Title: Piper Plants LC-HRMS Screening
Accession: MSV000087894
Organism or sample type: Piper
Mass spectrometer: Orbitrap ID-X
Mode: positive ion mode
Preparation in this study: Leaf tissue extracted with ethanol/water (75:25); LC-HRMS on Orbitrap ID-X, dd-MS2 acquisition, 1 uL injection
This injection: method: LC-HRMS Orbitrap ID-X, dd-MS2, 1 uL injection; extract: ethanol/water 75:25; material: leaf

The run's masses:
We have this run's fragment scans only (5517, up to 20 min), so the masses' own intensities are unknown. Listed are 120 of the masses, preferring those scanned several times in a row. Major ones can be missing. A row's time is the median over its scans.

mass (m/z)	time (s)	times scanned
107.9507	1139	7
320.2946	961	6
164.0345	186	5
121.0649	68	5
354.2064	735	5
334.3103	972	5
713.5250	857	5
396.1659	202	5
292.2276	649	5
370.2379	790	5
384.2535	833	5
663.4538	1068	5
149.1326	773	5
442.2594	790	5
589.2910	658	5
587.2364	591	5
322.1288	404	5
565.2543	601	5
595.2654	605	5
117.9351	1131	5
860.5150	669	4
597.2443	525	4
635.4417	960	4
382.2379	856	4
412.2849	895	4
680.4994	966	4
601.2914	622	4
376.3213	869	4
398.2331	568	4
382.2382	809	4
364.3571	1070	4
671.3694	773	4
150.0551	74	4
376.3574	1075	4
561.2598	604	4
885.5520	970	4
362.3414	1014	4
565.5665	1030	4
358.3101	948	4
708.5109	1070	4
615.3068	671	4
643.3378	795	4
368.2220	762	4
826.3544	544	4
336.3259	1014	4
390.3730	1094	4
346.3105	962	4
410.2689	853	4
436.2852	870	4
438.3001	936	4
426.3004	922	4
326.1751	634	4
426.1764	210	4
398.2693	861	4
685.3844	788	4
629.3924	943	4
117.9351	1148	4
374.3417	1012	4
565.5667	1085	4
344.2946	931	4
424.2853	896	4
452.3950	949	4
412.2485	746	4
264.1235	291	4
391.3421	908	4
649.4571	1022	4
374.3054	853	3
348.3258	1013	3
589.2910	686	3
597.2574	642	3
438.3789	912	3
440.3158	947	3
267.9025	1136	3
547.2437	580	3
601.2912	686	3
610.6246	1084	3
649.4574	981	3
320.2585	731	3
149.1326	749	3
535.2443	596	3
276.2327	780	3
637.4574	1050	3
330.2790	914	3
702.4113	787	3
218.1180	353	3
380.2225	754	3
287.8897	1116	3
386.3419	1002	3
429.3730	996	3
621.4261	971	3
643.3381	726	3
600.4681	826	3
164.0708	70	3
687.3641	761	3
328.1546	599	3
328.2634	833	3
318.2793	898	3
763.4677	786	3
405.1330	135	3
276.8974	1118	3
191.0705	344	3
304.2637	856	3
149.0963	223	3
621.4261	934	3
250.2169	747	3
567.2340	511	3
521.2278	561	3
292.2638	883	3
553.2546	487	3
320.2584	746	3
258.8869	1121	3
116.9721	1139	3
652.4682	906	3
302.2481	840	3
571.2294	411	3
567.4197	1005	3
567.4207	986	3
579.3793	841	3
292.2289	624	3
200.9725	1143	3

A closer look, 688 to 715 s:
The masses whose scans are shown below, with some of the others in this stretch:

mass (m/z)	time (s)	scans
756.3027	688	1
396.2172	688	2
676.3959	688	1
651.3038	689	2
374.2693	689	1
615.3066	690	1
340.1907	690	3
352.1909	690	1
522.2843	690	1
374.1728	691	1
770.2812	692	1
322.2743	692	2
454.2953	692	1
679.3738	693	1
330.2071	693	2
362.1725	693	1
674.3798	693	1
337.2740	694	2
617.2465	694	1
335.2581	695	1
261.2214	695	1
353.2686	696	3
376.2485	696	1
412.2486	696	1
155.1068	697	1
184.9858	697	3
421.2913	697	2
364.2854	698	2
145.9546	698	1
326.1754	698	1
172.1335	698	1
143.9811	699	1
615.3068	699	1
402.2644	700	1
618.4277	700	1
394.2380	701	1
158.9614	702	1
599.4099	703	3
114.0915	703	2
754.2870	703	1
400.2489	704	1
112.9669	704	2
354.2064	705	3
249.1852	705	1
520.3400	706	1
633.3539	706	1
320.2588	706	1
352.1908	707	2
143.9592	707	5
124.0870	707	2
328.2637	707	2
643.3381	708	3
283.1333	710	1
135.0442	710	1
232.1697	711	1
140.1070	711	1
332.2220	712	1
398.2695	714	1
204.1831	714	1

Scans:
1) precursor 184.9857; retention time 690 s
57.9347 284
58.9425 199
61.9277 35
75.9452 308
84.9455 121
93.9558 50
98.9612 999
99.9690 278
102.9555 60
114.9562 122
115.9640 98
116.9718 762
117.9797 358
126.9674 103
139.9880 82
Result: Likely inorganic or metal-containing ion.

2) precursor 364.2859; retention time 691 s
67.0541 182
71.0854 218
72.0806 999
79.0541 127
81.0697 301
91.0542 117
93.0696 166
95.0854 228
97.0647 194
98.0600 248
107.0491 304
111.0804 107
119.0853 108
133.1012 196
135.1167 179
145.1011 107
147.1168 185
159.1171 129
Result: C22H38NO3+; most likely C22H37NO3 as [M+H]+. No structure assigned.
Peak assignments:
- 67.0541 C5H7+
- 71.0854 C5H11+
- 72.0806 C4H10N+
- 79.0541 C6H7+
- 81.0697 C6H9+
- 91.0542 C7H7+
- 93.0696 C7H9+
- 95.0854 C7H11+
- 97.0647 C6H9O+
- 98.0600 C5H8NO+
- 107.0491 C7H7O+
- 111.0804 C7H11O+
- 119.0853 C9H11+
- 133.1012 C10H13+
- 135.1167 C10H15+
- 145.1011 C11H13+
- 147.1168 C11H15+
- 159.1171 C12H15+

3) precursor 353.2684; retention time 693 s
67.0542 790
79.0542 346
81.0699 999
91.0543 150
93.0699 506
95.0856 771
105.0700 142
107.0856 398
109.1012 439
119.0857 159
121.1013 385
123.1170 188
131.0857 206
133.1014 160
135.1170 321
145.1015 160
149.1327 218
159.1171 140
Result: [M+H]+ of MG 18:3, C21H36O4.
Peak assignments:
- 67.0542 C5H7+
- 79.0542 C6H7+
- 81.0699 C6H9+
- 91.0543 C7H7+
- 93.0699 C7H9+
- 95.0856 C7H11+
- 105.0700 C8H9+
- 107.0856 C8H11+
- 109.1012 C8H13+
- 119.0857 C9H11+
- 121.1013 C9H13+
- 123.1170 C9H15+
- 131.0857 C10H11+
- 133.1014 C10H13+
- 135.1170 C10H15+
- 145.1015 C11H13+
- 149.1327 C11H17+
- 159.1171 C12H15+

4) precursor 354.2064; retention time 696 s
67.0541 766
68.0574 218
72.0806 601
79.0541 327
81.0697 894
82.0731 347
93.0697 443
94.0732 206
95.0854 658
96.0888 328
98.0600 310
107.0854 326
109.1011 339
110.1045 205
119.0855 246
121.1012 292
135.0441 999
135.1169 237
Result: The ion is C22H28NO3+. A better scan would help confirm this.
Peak assignments:
- 67.0541 C5H7+
- 72.0806 C4H10N+
- 79.0541 C6H7+
- 81.0697 C6H9+
- 93.0697 C7H9+
- 95.0854 C7H11+
- 98.0600 C5H8NO+
- 107.0854 C8H11+
- 109.1011 C8H13+
- 119.0855 C9H11+
- 121.1012 C9H13+
- 135.0441 C8H7O2+
- 135.1169 C10H15+

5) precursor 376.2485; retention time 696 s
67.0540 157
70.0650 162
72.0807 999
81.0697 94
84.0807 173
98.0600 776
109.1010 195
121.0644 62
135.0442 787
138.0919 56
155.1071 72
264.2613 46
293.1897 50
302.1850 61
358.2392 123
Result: C22H34NO4+; most likely C22H33NO4 as [M+H]+. No structure assigned.
Peak assignments:
- 67.0540 C5H7+
- 70.0650 C4H8N+
- 72.0807 C4H10N+
- 81.0697 C6H9+
- 84.0807 C5H10N+
- 98.0600 C5H8NO+
- 109.1010 C8H13+
- 121.0644 C8H9O+
- 135.0442 C8H7O2+
- 138.0919 C8H12NO+
- 155.1071 C9H15O2+
- 293.1897 C21H25O+

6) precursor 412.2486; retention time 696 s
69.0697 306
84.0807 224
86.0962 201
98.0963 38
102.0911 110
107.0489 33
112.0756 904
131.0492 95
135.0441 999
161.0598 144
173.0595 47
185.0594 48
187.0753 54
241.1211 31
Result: C25H34NO4+; most likely C25H33NO4 as [M+H]+. No structure assigned. Class: Benzodioxoles.
Peak assignments:
- 69.0697 C5H9+
- 84.0807 C5H10N+
- 86.0962 C5H12N+
- 102.0911 C5H12NO+
- 112.0756 C6H10NO+
- 131.0492 C9H7O+
- 135.0441 C8H7O2+
- 161.0598 C10H9O2+
- 173.0595 C11H9O2+
- 185.0594 C12H9O2+
- 187.0753 C12H11O2+

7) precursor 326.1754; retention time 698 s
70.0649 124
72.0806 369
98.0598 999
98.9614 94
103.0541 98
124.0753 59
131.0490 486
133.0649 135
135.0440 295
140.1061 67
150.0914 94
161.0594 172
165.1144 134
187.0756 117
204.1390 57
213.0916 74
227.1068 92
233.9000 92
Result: The ion is C20H24NO3+.
Peak assignments:
- 70.0649 C4H8N+
- 72.0806 C4H10N+
- 98.0598 C5H8NO+
- 103.0541 C8H7+
- 124.0753 C7H10NO+
- 131.0490 C9H7O+
- 133.0649 C9H9O+
- 135.0440 C8H7O2+
- 140.1061 C8H14NO+
- 150.0914 C9H12NO+
- 161.0594 C10H9O2+
- 165.1144 C10H15NO+•
- 187.0756 C12H11O2+
- 204.1390 C13H18NO+
- 213.0916 C14H13O2+
- 227.1068 C15H15O2+

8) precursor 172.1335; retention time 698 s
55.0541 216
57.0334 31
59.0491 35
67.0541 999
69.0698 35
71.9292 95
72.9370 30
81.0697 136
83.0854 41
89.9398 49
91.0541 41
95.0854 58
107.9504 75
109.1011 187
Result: The ion is C9H18NO2+.
Peak assignments:
- 55.0541 C4H7+
- 67.0541 C5H7+
- 81.0697 C6H9+
- 83.0854 C6H11+
- 91.0541 C7H7+
- 95.0854 C7H11+
- 109.1011 C8H13+

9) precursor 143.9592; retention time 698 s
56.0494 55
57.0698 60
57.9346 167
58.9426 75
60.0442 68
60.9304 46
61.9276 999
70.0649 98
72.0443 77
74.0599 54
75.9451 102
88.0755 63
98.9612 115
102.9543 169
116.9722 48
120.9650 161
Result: Likely inorganic or metal-containing ion.

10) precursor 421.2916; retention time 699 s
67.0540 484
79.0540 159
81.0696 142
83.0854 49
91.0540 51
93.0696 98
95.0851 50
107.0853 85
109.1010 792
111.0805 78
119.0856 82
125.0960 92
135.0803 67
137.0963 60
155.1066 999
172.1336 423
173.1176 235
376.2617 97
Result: Fragments with one fitting formula: 173.1176 C9H17O3+, 172.1336 C9H18NO2+, 155.1066 C9H15O2+, 137.0963 C9H13O+, 135.0803 C9H11O+, 125.0960 C8H13O+, 119.0856 C9H11+, 111.0805 C7H11O+, 109.1010 C8H13+, 107.0853 C8H11+, 95.0851 C7H11+, 93.0696 C7H9+, 91.0540 C7H7+, 81.0696 C6H9+, 79.0540 C6H7+, 67.0540 C5H7+. Ranked ion formulas (unconfirmed): C20H41N2O7+, score 0.44.

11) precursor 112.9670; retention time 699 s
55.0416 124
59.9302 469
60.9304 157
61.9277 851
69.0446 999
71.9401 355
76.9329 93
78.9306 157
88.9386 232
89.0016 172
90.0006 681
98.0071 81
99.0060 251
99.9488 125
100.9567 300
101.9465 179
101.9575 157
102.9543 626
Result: Likely inorganic or metal-containing ion.

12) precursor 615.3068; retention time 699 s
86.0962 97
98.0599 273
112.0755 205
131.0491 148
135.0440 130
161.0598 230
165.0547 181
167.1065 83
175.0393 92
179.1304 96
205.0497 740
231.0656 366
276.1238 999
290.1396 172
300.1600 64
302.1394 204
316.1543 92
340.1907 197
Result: C36H43N2O7+; most likely C36H42N2O7 as [M+H]+. No structure assigned. Class: Benzodioxoles.
Peak assignments:
- 86.0962 C5H12N+
- 98.0599 C5H8NO+
- 112.0755 C6H10NO+
- 131.0491 C9H7O+
- 135.0440 C8H7O2+
- 161.0598 C10H9O2+
- 165.0547 C9H9O3+
- 167.1065 C10H15O2+
- 175.0393 C10H7O3+
- 205.0497 C11H9O4+
- 231.0656 C13H11O4+
- 276.1238 C15H18NO4+
- 290.1396 C16H20NO4+
- 300.1600 C18H22NO3+
- 302.1394 C17H20NO4+
- 316.1543 C18H22NO4+
- 340.1907 C21H26NO3+

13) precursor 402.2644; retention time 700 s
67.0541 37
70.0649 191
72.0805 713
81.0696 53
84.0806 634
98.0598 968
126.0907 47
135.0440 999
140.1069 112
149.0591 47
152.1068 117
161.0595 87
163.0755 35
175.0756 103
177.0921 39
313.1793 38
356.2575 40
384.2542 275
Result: C24H36NO4+; most likely C24H35NO4 as [M+H]+. No structure assigned.
Peak assignments:
- 70.0649 C4H8N+
- 72.0805 C4H10N+
- 81.0696 C6H9+
- 84.0806 C5H10N+
- 98.0598 C5H8NO+
- 126.0907 C7H12NO+
- 135.0440 C8H7O2+
- 140.1069 C8H14NO+
- 149.0591 C9H9O2+
- 152.1068 C9H14NO+
- 161.0595 C10H9O2+
- 175.0756 C11H11O2+
- 384.2542 C24H34NO3+

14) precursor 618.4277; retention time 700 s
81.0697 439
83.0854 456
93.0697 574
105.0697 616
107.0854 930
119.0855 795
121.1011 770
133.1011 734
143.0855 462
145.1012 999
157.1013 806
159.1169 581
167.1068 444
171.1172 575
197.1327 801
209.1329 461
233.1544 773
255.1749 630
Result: Fragments with one fitting formula: 171.1172 C13H15+, 167.1068 C10H15O2+, 159.1169 C12H15+, 157.1013 C12H13+, 145.1012 C11H13+, 143.0855 C11H11+, 133.1011 C10H13+, 121.1011 C9H13+, 119.0855 C9H11+, 107.0854 C8H11+, 105.0697 C8H9+, 93.0697 C7H9+, 83.0854 C6H11+, 81.0697 C6H9+. Ranked ion formulas (unconfirmed): C38H56N3O4+, score 0.24.

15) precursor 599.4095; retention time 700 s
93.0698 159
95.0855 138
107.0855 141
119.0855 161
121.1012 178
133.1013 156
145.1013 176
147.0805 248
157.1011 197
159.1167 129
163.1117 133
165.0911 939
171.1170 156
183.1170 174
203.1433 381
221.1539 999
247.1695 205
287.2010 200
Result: Ion formula probably C40H55O4+.
Peak assignments:
- 93.0698 C7H9+
- 95.0855 C7H11+
- 107.0855 C8H11+
- 119.0855 C9H11+
- 121.1012 C9H13+
- 133.1013 C10H13+
- 145.1013 C11H13+
- 147.0805 C10H11O+
- 157.1011 C12H13+
- 159.1167 C12H15+
- 163.1117 C11H15O+
- 165.0911 C10H13O2+
- 171.1170 C13H15+
- 183.1170 C14H15+
- 203.1433 C14H19O+
- 221.1539 C14H21O2+
- 247.1695 C16H23O2+
- 287.2010 C19H27O2+

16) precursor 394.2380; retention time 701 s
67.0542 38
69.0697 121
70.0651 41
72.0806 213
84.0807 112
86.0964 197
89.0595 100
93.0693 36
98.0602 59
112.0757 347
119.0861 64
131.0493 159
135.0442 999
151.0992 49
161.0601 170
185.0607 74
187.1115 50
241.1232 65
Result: Comes out with scan 6, and together they fit one molecule, C25H33NO4, as [M+H]+ there and [M+H-H2O]+ here. The ion is then C25H32NO3+.
Peak assignments:
- 69.0697 C5H9+
- 70.0651 C4H8N+
- 72.0806 C4H10N+
- 84.0807 C5H10N+
- 86.0964 C5H12N+
- 98.0602 C5H8NO+
- 112.0757 C6H10NO+
- 119.0861 C9H11+
- 131.0493 C9H7O+
- 135.0442 C8H7O2+
- 161.0601 C10H9O2+
- 187.1115 C13H15O+

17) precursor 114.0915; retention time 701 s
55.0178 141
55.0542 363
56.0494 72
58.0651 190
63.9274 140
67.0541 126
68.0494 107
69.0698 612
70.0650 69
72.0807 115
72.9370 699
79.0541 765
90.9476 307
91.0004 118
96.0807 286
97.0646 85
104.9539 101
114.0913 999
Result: C6H12NO+; most likely C6H11NO as [M+H]+. No structure assigned.
Possible structures (probability):
- 0.12 Caprolactam, OC1=NCCCCC1 as [M+H]+
- 0.04 Aminocaproic acid, NCCCCCC(=O)O as [M+H-H2O]+
- 0.04 Leucine, CC(C)CC(N)C(=O)O as [M+H-H2O]+
- 0.03 3-iminohexan-2-one, CCCC(=N)C(C)=O as [M+H]+
- 0.77 none of these
Peak assignments:
- 55.0178 C3H3O+
- 55.0542 C4H7+
- 56.0494 C3H6N+
- 58.0651 C3H8N+
- 67.0541 C5H7+
- 68.0494 C4H6N+
- 69.0698 C5H9+
- 70.0650 C4H8N+
- 72.0807 C4H10N+
- 79.0541 C6H7+
- 96.0807 C6H10N+
- 97.0646 C6H9O+
- 114.0913 C6H12NO+ precursor

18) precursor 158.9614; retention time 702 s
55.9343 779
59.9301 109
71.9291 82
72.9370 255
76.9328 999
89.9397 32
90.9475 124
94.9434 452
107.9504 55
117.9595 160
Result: Likely salt cluster ion.

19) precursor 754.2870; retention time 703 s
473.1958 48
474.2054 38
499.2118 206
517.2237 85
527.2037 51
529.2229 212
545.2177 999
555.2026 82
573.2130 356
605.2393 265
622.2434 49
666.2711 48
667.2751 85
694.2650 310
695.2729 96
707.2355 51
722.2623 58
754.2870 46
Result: Precursor loses C2H4O2 to 694.2650. Ranked ion formulas (unconfirmed): C42H44NO12+, score 0.48.

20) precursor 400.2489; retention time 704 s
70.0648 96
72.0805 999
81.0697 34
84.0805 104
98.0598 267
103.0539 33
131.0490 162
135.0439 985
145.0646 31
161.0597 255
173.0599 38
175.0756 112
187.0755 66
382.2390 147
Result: C24H34NO4+; most likely C24H33NO4 as [M+H]+. No structure assigned.
Peak assignments:
- 70.0648 C4H8N+
- 72.0805 C4H10N+
- 84.0805 C5H10N+
- 98.0598 C5H8NO+
- 131.0490 C9H7O+
- 135.0439 C8H7O2+
- 161.0597 C10H9O2+
- 175.0756 C11H11O2+
- 187.0755 C12H11O2+

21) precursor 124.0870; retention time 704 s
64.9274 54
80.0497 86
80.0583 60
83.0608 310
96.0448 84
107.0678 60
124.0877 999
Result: Fragments with one fitting formula: 83.0608 C4H7N2+, 80.0497 C5H6N+. Ranked ion formulas (unconfirmed): C6H10N3+, score 0.23.

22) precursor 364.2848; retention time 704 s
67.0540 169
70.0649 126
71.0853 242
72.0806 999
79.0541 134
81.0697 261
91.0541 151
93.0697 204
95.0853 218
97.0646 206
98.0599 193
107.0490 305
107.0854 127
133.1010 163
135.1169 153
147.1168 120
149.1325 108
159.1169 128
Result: C22H38NO3+; most likely C22H37NO3 as [M+H]+. No structure assigned.
Peak assignments:
- 67.0540 C5H7+
- 70.0649 C4H8N+
- 71.0853 C5H11+
- 72.0806 C4H10N+
- 79.0541 C6H7+
- 81.0697 C6H9+
- 91.0541 C7H7+
- 93.0697 C7H9+
- 95.0853 C7H11+
- 97.0646 C6H9O+
- 98.0599 C5H8NO+
- 107.0490 C7H7O+
- 107.0854 C8H11+
- 133.1010 C10H13+
- 135.1169 C10H15+
- 147.1168 C11H15+
- 149.1325 C11H17+
- 159.1169 C12H15+

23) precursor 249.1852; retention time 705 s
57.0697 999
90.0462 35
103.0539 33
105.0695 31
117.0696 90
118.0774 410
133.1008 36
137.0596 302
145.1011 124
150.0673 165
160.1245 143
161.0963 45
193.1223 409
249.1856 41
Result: The ion is C16H25O2+.
Peak assignments:
- 57.0697 C4H9+
- 117.0696 C9H9+
- 118.0774 C9H10+•
- 137.0596 C8H9O2+
- 145.1011 C11H13+
- 150.0673 C9H10O2+•
- 160.1245 C12H16+•
- 161.0963 C11H13O+
- 193.1223 C12H17O2+
- 249.1856 C16H25O2+ precursor

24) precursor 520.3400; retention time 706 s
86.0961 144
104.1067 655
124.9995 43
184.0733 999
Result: lysophosphatidylcholine; LPC 18:2; C26H50NO7P; [M+H]+.
Peak assignments:
- 86.0961 C5H12N+
- 104.1067 C5H14NO+
- 124.9995 C2H6O4P+
- 184.0733 C5H15NO4P+

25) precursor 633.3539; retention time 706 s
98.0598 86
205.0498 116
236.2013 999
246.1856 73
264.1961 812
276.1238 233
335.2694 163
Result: Fragments with one fitting formula: 98.0598 C5H8NO+. Ranked ion formulas (unconfirmed): C37H49N2O7+, score 0.25.

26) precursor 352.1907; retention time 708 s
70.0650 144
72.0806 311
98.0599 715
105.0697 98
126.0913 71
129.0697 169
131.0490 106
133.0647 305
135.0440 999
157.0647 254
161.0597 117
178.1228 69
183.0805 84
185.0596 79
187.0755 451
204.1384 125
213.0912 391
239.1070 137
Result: The ion is C22H26NO3+.
Peak assignments:
- 70.0650 C4H8N+
- 72.0806 C4H10N+
- 98.0599 C5H8NO+
- 105.0697 C8H9+
- 126.0913 C7H12NO+
- 129.0697 C10H9+
- 131.0490 C9H7O+
- 133.0647 C9H9O+
- 135.0440 C8H7O2+
- 157.0647 C11H9O+
- 161.0597 C10H9O2+
- 178.1228 C11H16NO+
- 183.0805 C13H11O+
- 185.0596 C12H9O2+
- 187.0755 C12H11O2+
- 204.1384 C13H18NO+
- 213.0912 C14H13O2+
- 239.1070 C16H15O2+

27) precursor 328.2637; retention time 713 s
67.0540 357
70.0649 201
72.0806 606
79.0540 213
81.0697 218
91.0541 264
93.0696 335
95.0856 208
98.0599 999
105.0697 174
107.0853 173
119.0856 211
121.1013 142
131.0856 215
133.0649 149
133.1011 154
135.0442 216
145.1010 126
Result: Tentatively the lipid FA 18:5 amide of pyrrolidine (C22H33NO, [M+H]+).
Peak assignments:
- 67.0540 C5H7+
- 70.0649 C4H8N+
- 72.0806 C4H10N+
- 79.0540 C6H7+
- 81.0697 C6H9+
- 91.0541 C7H7+
- 93.0696 C7H9+
- 95.0856 C7H11+
- 98.0599 C5H8NO+
- 105.0697 C8H9+
- 107.0853 C8H11+
- 119.0856 C9H11+
- 121.1013 C9H13+
- 131.0856 C10H11+
- 133.0649 C9H9O+
- 133.1011 C10H13+
- 145.1010 C11H13+

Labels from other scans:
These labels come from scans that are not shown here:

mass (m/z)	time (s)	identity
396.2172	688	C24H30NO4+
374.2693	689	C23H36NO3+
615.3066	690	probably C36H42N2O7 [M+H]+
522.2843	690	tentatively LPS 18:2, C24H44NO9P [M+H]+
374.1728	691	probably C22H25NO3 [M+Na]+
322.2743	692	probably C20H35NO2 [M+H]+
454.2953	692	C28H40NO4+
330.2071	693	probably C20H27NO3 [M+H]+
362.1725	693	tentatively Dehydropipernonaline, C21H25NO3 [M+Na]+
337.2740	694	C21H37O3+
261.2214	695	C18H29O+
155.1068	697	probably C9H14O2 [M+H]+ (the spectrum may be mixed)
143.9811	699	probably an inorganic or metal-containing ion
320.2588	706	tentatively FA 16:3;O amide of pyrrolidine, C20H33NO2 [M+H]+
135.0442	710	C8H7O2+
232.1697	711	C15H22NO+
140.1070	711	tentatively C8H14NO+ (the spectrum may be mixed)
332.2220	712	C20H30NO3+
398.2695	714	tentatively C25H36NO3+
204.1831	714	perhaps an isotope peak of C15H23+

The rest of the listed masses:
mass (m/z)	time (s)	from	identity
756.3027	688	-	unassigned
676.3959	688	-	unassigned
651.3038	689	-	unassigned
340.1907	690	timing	probably [M+H]+ of the molecule that gives 362.1725 (tentatively Dehydropipernonaline)
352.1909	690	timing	probably [M+H]+ of the molecule that gives 374.1728 (C22H25NO3)
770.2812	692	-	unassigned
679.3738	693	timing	probably [2M+H]+ of the molecule that gives 362.1725 (tentatively Dehydropipernonaline)
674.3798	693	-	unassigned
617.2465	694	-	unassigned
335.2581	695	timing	probably [M+H-H2O]+ of the molecule that gives 353.2686 (MG 18:3)
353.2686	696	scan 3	MG 18:3, C21H36O4 [M+H]+
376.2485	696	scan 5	probably C22H33NO4 [M+H]+
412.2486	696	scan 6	probably C25H33NO4 [M+H]+
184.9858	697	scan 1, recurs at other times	probably an inorganic or metal-containing ion (perhaps background, or a peak's tail)
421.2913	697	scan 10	unassigned
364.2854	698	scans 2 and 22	probably C22H37NO3 [M+H]+
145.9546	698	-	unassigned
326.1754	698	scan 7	C20H24NO3+
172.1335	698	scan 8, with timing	probably [M+NH4]+ of the molecule that gives 155.1068 (C9H14O2)
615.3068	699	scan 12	probably C36H42N2O7 [M+H]+
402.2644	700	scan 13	probably C24H35NO4 [M+H]+
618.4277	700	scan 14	unassigned
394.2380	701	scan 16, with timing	probably [M+H-H2O]+ of the molecule that gives 412.2486 (C25H33NO4)
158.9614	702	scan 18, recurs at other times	probably a salt cluster ion (perhaps background, or a peak's tail)
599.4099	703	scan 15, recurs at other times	tentatively C40H55O4+ (perhaps background, or a peak's tail)
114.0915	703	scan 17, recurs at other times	probably C6H11NO [M+H]+ (perhaps background, or a peak's tail)
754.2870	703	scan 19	unassigned
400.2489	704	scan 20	probably C24H33NO4 [M+H]+
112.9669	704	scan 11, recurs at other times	probably an inorganic or metal-containing ion (perhaps background, or a peak's tail)
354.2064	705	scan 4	probably C22H28NO3+
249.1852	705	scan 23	C16H25O2+
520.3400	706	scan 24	LPC 18:2, C26H50NO7P [M+H]+
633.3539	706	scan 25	unassigned
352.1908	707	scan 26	C22H26NO3+
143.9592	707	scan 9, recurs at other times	probably an inorganic or metal-containing ion (perhaps background, or a peak's tail)
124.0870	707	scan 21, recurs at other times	unassigned (perhaps background, or a peak's tail)
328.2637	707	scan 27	tentatively FA 18:5 amide of pyrrolidine, C22H33NO [M+H]+
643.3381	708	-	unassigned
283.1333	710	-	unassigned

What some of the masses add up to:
- At 691 s, 2 masses probably come from one molecule, C22H25NO3: 374.1728 [M+Na]+ and 352.1909 [M+H]+.
- At 693 s, 3 masses probably come from one molecule, tentatively Dehydropipernonaline (C21H25NO3): 362.1725 [M+Na]+, 340.1907 [M+H]+ and 679.3738 [2M+H]+.
- At 696 s, 2 masses probably come from one molecule, MG 18:3 (C21H36O4): 353.2686 [M+H]+ and 335.2581 [M+H-H2O]+.
- At 696 s, 2 masses probably come from one molecule, C25H33NO4: 412.2486 [M+H]+ and 394.2380 [M+H-H2O]+.
- At 697 s, 2 masses probably come from one molecule, C9H14O2: 155.1068 [M+H]+ and 172.1335 [M+NH4]+.